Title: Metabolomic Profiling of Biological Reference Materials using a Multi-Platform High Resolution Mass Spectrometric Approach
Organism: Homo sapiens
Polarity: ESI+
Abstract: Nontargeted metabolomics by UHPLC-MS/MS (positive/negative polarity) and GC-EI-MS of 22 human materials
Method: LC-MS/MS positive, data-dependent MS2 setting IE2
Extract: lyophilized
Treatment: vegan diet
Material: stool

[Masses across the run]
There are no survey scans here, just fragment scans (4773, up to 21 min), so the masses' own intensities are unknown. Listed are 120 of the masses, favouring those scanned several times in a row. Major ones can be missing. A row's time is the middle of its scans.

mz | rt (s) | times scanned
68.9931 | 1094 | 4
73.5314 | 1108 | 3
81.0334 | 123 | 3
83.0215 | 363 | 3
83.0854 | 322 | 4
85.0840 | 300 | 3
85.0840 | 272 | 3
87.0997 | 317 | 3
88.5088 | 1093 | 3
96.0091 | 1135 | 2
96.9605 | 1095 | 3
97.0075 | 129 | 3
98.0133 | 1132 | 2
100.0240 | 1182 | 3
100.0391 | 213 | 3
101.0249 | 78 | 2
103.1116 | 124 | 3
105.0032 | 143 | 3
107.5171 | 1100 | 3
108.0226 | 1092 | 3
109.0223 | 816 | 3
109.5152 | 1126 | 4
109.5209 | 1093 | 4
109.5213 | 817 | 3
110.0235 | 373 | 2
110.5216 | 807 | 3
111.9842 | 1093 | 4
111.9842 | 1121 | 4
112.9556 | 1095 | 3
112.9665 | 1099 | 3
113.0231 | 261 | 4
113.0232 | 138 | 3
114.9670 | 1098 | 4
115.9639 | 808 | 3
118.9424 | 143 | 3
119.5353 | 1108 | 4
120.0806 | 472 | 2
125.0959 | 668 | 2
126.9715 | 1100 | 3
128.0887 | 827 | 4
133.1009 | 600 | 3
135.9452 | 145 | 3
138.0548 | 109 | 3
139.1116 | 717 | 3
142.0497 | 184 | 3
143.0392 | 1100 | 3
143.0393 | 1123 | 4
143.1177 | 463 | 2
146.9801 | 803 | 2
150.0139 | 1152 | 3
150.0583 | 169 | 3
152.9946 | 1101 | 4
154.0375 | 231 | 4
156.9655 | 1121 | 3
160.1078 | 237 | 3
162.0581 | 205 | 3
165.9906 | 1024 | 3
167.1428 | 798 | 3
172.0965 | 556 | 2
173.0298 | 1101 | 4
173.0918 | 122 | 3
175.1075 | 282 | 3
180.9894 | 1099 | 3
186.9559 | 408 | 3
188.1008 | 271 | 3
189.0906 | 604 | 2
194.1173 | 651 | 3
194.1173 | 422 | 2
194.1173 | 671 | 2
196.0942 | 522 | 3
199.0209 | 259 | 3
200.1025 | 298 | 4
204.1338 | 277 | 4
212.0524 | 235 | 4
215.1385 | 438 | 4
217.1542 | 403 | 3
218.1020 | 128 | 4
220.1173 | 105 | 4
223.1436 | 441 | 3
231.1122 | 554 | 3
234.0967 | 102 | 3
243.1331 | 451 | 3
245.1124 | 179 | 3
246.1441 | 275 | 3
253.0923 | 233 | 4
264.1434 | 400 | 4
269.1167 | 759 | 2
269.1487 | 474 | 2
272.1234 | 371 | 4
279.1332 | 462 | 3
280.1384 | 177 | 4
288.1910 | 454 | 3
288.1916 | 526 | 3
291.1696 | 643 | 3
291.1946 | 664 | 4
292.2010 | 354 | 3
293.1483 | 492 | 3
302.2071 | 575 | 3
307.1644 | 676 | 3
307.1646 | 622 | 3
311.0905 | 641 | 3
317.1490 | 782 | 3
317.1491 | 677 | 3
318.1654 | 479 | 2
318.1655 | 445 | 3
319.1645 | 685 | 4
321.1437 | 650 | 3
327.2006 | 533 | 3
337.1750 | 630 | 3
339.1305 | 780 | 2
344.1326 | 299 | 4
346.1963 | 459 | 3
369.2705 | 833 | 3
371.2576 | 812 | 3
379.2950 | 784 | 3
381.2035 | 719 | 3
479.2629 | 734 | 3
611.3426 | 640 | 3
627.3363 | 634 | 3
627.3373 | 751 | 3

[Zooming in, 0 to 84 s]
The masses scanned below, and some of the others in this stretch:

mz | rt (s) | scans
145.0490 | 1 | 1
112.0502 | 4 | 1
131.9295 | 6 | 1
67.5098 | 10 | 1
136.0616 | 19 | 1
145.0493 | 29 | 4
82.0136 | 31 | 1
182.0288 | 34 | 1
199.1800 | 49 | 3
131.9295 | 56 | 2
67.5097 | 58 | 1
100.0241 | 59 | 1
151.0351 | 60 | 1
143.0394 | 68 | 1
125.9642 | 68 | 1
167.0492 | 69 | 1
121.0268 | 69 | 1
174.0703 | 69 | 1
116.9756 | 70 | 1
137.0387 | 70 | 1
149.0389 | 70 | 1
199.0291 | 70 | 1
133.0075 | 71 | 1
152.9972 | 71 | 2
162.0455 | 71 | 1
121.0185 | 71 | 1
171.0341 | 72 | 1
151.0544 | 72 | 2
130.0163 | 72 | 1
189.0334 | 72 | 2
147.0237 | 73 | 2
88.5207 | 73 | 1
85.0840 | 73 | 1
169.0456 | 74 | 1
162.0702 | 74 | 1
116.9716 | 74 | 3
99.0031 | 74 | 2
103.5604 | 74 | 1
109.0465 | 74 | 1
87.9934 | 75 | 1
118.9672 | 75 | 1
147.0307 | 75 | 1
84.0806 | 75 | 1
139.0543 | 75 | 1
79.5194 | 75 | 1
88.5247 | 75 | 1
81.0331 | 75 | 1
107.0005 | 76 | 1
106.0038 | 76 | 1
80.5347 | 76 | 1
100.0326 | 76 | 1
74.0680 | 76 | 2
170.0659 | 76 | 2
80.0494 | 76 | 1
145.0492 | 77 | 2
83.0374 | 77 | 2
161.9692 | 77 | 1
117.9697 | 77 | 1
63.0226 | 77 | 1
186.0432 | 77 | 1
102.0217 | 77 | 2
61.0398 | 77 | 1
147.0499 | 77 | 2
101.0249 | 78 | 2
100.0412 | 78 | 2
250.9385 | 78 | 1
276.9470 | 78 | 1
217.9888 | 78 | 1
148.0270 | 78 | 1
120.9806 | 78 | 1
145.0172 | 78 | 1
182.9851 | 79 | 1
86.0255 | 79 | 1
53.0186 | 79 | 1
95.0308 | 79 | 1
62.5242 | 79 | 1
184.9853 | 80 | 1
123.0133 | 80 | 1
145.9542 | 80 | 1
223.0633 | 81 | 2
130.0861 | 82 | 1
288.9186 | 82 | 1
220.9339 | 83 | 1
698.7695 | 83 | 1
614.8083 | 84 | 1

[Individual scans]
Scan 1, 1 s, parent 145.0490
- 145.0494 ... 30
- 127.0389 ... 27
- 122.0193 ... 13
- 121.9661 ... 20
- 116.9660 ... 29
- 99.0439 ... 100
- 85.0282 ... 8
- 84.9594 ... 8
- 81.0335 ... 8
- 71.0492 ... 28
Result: The ion is C6H9O4+. Estimated probability 1.00.
Fragment ions: 71.0492 = C4H7O+; 81.0335 = C5H5O+; 85.0282 = C4H5O2+; 99.0439 = C5H7O2+; 127.0389 = C6H7O3+; 145.0494 = precursor

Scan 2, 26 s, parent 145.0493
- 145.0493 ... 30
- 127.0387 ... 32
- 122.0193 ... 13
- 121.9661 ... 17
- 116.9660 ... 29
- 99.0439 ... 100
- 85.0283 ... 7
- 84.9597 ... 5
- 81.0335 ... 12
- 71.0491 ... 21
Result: The ion is C6H9O4+. Estimated probability 1.00.
Fragment ions: 71.0491 = C4H7O+; 81.0335 = C5H5O+; 85.0283 = C4H5O2+; 99.0439 = C5H7O2+; 127.0387 = C6H7O3+; 145.0493 = precursor

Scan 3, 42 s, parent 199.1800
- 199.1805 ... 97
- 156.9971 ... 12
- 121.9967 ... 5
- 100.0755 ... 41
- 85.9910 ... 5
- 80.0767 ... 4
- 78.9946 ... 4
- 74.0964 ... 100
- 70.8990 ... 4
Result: Likely formula C11H22N2O ([M+H]+, ion C11H23N2O+). Estimated probability 0.92. Likely class: Organic carbonic acids and derivatives.
Fragment ions: 74.0964 = C4H12N+; 100.0755 = C5H10NO+; 199.1805 = precursor
Ranked candidates for C11H22N2O [M+H]+: 3-cyclohexyl-1,1-diethylurea, CCN(CC)C(=O)NC1CCCCC1 0.20; other 0.80

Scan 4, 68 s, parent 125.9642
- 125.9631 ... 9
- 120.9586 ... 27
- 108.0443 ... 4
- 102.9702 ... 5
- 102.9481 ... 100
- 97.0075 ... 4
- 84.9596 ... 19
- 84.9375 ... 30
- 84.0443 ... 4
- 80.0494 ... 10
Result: Reads as inorganic or metal-containing ion. This scan alone may not settle the call. Estimated probability 0.78.

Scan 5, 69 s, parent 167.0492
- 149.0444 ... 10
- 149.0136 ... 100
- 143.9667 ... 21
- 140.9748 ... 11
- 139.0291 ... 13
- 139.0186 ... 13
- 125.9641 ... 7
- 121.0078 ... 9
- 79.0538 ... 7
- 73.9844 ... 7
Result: Mass differences fit C2H4 to 139.0186.

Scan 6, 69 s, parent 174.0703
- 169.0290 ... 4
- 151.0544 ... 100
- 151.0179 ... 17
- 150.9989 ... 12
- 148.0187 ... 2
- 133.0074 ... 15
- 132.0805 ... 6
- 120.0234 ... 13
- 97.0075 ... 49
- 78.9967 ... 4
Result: No annotation.

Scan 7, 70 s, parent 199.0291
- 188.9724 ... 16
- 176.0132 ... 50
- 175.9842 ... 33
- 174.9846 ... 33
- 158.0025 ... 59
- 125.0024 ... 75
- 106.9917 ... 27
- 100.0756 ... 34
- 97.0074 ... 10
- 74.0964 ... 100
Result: No annotation.

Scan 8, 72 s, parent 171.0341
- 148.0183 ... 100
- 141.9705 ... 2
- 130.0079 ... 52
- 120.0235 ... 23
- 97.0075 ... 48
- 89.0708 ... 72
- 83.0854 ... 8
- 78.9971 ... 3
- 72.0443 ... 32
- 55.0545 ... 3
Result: No annotation.

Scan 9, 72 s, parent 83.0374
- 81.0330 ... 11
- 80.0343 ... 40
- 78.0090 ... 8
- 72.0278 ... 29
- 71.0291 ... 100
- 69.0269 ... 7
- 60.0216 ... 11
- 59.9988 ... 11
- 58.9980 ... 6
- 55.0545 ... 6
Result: Unassigned.

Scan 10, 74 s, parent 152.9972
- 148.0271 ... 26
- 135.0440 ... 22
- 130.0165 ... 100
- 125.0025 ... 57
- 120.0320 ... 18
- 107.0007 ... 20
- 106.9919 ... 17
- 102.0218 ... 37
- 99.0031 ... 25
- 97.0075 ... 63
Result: Likely aluminium adduct ion: AlC3H5NO3Na+. Estimated probability 0.57.

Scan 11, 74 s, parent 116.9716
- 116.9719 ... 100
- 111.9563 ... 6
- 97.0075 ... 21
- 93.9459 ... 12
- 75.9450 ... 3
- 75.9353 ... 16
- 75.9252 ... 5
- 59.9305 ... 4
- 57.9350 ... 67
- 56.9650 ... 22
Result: Reads as inorganic or metal-containing ion. Estimated probability 0.80.

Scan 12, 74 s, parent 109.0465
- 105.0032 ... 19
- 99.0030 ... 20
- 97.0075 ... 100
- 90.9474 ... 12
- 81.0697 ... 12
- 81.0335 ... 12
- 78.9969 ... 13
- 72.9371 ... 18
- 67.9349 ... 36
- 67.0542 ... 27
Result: Unknown.

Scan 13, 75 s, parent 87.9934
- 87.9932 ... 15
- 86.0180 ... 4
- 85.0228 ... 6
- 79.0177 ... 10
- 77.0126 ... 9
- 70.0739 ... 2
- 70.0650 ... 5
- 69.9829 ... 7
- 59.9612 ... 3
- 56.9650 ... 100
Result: Reads as inorganic or metal-containing ion. This scan alone may not settle the call. Estimated probability 0.78.

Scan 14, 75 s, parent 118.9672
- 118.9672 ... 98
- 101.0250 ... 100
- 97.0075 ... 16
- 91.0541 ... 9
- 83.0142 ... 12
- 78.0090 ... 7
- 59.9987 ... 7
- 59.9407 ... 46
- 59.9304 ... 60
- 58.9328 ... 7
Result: Reads as inorganic or metal-containing ion. This scan alone may not settle the call. Estimated probability 0.78.

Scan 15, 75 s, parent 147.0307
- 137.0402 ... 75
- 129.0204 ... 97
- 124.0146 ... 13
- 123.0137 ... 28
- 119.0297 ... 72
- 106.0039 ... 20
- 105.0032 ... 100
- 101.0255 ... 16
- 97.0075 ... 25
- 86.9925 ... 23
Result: Mass differences fit H2O to 129.0204, CH2O2 to 101.0255.

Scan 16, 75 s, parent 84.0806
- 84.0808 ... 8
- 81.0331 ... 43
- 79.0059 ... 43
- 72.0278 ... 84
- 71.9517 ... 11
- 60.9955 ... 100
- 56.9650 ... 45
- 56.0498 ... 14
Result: Best ion formula, uncertain: C5H10N+. Much of the strong signal is not assigned to this ion.

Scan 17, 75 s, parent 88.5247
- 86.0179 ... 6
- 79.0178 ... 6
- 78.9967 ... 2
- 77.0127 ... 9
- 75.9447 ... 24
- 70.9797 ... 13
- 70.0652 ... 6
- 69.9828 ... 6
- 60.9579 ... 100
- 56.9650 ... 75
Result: Unassigned.

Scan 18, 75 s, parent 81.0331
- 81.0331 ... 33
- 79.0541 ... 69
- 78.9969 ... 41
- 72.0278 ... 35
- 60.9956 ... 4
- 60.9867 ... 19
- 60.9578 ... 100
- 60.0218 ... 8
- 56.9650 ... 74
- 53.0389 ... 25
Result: The ion is C5H5O+. This scan alone may not settle the call. Much of the strong signal is not assigned to this ion.

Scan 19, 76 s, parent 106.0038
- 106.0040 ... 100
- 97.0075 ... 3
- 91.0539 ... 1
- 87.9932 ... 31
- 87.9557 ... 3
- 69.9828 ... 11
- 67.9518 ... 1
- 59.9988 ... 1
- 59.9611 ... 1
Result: Mass differences fit H2O to 87.9932, 2 H2O to 69.9828.

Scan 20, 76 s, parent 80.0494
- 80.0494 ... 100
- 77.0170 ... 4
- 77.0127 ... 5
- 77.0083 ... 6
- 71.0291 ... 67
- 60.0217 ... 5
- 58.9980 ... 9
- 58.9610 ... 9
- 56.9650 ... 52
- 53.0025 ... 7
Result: Best ion formula, uncertain: C5H6N+. This spectrum alone may not be enough to confirm it.

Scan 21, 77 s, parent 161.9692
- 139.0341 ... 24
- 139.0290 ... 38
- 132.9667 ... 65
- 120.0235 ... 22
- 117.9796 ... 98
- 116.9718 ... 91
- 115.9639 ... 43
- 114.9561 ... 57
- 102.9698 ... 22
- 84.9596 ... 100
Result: Reads as inorganic or metal-containing ion. Estimated probability 0.80.

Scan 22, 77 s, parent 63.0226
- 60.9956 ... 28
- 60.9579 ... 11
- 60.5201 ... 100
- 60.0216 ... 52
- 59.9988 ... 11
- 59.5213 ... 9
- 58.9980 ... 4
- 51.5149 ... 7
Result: Best ion formula, uncertain: C5H3+. This ion alone may not settle the call. Much of the strong signal is not assigned to this ion.

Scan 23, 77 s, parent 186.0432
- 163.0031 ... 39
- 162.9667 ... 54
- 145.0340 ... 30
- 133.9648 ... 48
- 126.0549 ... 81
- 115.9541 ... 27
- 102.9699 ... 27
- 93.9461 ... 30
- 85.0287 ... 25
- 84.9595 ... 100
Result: No confident match or formula.

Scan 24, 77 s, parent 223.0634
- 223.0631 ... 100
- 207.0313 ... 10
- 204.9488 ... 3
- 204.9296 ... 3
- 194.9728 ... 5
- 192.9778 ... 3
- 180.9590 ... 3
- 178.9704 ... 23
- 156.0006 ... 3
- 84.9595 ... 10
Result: Likely magnesium adduct ion: MgC10H15O2S+. This scan alone may not settle the call. Estimated probability 0.94.

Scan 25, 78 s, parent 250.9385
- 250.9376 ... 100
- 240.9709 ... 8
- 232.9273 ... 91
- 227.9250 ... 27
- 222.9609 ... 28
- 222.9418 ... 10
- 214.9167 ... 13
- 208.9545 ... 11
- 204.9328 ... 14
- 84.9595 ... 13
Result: Reads as inorganic or metal-containing ion. Estimated probability 0.80.

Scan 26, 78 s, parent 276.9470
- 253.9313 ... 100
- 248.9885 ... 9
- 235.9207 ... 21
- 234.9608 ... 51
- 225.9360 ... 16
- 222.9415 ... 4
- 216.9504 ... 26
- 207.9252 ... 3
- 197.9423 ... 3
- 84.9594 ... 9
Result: Reads as inorganic or metal-containing ion. Estimated probability 0.80.

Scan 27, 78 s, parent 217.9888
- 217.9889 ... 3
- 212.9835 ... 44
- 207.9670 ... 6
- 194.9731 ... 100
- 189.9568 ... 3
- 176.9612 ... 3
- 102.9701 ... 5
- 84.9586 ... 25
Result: Reads as inorganic or metal-containing ion. Estimated probability 0.80.

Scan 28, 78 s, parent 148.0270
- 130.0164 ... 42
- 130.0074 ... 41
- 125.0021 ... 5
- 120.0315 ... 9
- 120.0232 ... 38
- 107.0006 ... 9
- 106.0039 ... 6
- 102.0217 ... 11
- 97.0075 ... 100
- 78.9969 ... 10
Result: Mass differences fit H2O to 130.0164, CH2O2 to 102.0217.

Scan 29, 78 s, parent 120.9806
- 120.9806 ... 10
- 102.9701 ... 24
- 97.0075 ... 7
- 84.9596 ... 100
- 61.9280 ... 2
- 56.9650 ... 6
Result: Reads as inorganic or metal-containing ion. Estimated probability 0.80.

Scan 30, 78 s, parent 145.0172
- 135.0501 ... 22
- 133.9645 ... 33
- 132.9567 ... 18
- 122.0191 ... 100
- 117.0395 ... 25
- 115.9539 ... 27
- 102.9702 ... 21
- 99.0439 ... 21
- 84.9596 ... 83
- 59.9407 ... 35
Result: Mass differences fit C3H6 to 102.9702. By mass alone: 99.0439 C5H7O2+.

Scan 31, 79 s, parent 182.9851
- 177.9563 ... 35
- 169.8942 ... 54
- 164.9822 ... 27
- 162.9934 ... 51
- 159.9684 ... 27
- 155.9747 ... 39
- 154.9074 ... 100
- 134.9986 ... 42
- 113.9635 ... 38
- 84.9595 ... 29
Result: Reads as inorganic or metal-containing ion. Estimated probability 0.80.

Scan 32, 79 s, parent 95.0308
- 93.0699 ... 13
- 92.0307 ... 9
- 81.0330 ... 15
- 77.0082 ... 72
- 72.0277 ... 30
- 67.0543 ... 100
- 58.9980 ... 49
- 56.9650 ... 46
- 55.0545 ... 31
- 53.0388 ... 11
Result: Unknown.

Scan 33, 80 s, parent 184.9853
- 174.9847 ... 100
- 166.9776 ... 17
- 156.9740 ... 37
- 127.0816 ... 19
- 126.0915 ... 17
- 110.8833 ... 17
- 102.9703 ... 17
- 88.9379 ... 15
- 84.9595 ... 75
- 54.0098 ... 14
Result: Reads as inorganic or metal-containing ion. Estimated probability 0.65.

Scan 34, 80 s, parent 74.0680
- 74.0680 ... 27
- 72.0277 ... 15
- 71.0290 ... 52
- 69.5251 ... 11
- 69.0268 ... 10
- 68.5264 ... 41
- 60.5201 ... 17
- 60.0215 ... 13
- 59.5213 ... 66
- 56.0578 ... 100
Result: The ion is C4H9O+. What was isolated is the M+1 isotope of that ion.

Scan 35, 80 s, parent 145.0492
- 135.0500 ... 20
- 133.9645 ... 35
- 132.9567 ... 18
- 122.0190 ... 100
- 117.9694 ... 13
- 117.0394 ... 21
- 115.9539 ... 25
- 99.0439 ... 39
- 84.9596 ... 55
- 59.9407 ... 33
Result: The ion is C6H9O4+. Much of the strong signal is not assigned to this ion.

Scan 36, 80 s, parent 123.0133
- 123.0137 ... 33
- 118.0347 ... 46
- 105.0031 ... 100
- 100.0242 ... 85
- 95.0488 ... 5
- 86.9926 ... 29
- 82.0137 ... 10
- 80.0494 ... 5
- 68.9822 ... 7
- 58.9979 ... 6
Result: Mass differences fit H2O to 105.0031, 2 H2O to 86.9926.

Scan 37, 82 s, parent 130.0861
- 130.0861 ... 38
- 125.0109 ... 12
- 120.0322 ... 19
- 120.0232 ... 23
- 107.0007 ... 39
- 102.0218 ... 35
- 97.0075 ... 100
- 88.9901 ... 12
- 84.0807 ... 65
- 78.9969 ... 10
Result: The ion is C6H12NO2+. Much of the strong signal is not assigned to this ion.

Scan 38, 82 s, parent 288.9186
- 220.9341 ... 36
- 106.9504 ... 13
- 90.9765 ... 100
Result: Reads as inorganic or metal-containing ion. Estimated probability 0.80.

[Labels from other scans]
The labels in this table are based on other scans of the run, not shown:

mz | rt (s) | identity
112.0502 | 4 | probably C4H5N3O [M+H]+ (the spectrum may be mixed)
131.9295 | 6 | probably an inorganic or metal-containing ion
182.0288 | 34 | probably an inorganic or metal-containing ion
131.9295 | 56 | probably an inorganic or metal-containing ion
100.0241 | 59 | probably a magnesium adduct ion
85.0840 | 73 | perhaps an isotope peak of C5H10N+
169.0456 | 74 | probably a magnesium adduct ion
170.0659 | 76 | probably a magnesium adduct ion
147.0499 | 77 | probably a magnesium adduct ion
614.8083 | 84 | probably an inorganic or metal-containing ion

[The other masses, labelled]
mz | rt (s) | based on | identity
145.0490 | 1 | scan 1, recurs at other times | C6H9O4+ (perhaps background, or a peak's tail)
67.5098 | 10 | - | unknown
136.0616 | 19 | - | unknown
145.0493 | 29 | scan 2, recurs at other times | C6H9O4+ (perhaps background, or a peak's tail)
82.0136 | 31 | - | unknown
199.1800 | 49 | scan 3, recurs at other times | probably C11H22N2O [M+H]+ (perhaps background, or a peak's tail)
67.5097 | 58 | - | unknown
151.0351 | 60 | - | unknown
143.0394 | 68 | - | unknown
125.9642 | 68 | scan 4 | probably an inorganic or metal-containing ion
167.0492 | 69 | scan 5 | unknown
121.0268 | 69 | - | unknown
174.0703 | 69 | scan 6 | unknown
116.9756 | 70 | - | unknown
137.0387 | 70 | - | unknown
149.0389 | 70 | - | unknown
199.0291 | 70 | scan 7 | unknown
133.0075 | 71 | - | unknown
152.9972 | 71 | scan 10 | probably an aluminium adduct ion
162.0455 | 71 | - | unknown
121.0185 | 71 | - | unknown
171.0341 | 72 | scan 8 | unknown
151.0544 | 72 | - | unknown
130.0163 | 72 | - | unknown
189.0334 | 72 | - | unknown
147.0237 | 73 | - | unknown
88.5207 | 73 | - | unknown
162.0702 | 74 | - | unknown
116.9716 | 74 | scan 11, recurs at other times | probably an inorganic or metal-containing ion (perhaps background, or a peak's tail)
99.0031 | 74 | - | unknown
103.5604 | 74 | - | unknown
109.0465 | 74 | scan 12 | unknown
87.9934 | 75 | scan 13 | probably an inorganic or metal-containing ion
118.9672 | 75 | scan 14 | probably an inorganic or metal-containing ion
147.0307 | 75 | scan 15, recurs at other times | unknown (perhaps background, or a peak's tail)
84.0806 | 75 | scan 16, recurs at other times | tentatively C5H10N+ (the spectrum may be mixed) (perhaps background, or a peak's tail)
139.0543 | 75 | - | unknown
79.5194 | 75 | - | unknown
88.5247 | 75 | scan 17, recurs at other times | unknown (perhaps background, or a peak's tail)
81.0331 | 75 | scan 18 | probably C5H5O+ (the spectrum may be mixed)
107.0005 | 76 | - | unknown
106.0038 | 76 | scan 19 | unknown
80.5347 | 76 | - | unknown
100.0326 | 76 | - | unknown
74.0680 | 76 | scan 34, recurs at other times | perhaps an isotope peak of C4H9O+ (perhaps background, or a peak's tail)
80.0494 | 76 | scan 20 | tentatively C5H6N+
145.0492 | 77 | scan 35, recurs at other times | probably C6H9O4+ (the spectrum may be mixed) (perhaps background, or a peak's tail)
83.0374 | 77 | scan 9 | unknown
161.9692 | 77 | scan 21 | probably an inorganic or metal-containing ion
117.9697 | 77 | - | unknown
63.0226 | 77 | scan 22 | tentatively C5H3+ (the spectrum may be mixed)
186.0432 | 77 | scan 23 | unknown
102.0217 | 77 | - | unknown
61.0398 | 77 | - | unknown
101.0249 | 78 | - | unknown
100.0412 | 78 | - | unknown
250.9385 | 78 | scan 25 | probably an inorganic or metal-containing ion
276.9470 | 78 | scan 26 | probably an inorganic or metal-containing ion
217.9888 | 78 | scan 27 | probably an inorganic or metal-containing ion
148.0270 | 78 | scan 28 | unknown
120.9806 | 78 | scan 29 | probably an inorganic or metal-containing ion
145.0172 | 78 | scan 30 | unknown
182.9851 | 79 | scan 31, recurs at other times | probably an inorganic or metal-containing ion (perhaps background, or a peak's tail)
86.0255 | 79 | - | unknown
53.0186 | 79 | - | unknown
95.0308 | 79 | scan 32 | unknown
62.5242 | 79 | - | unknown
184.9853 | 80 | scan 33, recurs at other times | probably an inorganic or metal-containing ion (perhaps background, or a peak's tail)
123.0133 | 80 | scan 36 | unknown
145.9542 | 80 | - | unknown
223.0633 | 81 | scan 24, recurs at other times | probably a magnesium adduct ion (perhaps background, or a peak's tail)
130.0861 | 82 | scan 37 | probably C6H12NO2+ (the spectrum may be mixed)
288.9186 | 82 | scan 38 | probably an inorganic or metal-containing ion
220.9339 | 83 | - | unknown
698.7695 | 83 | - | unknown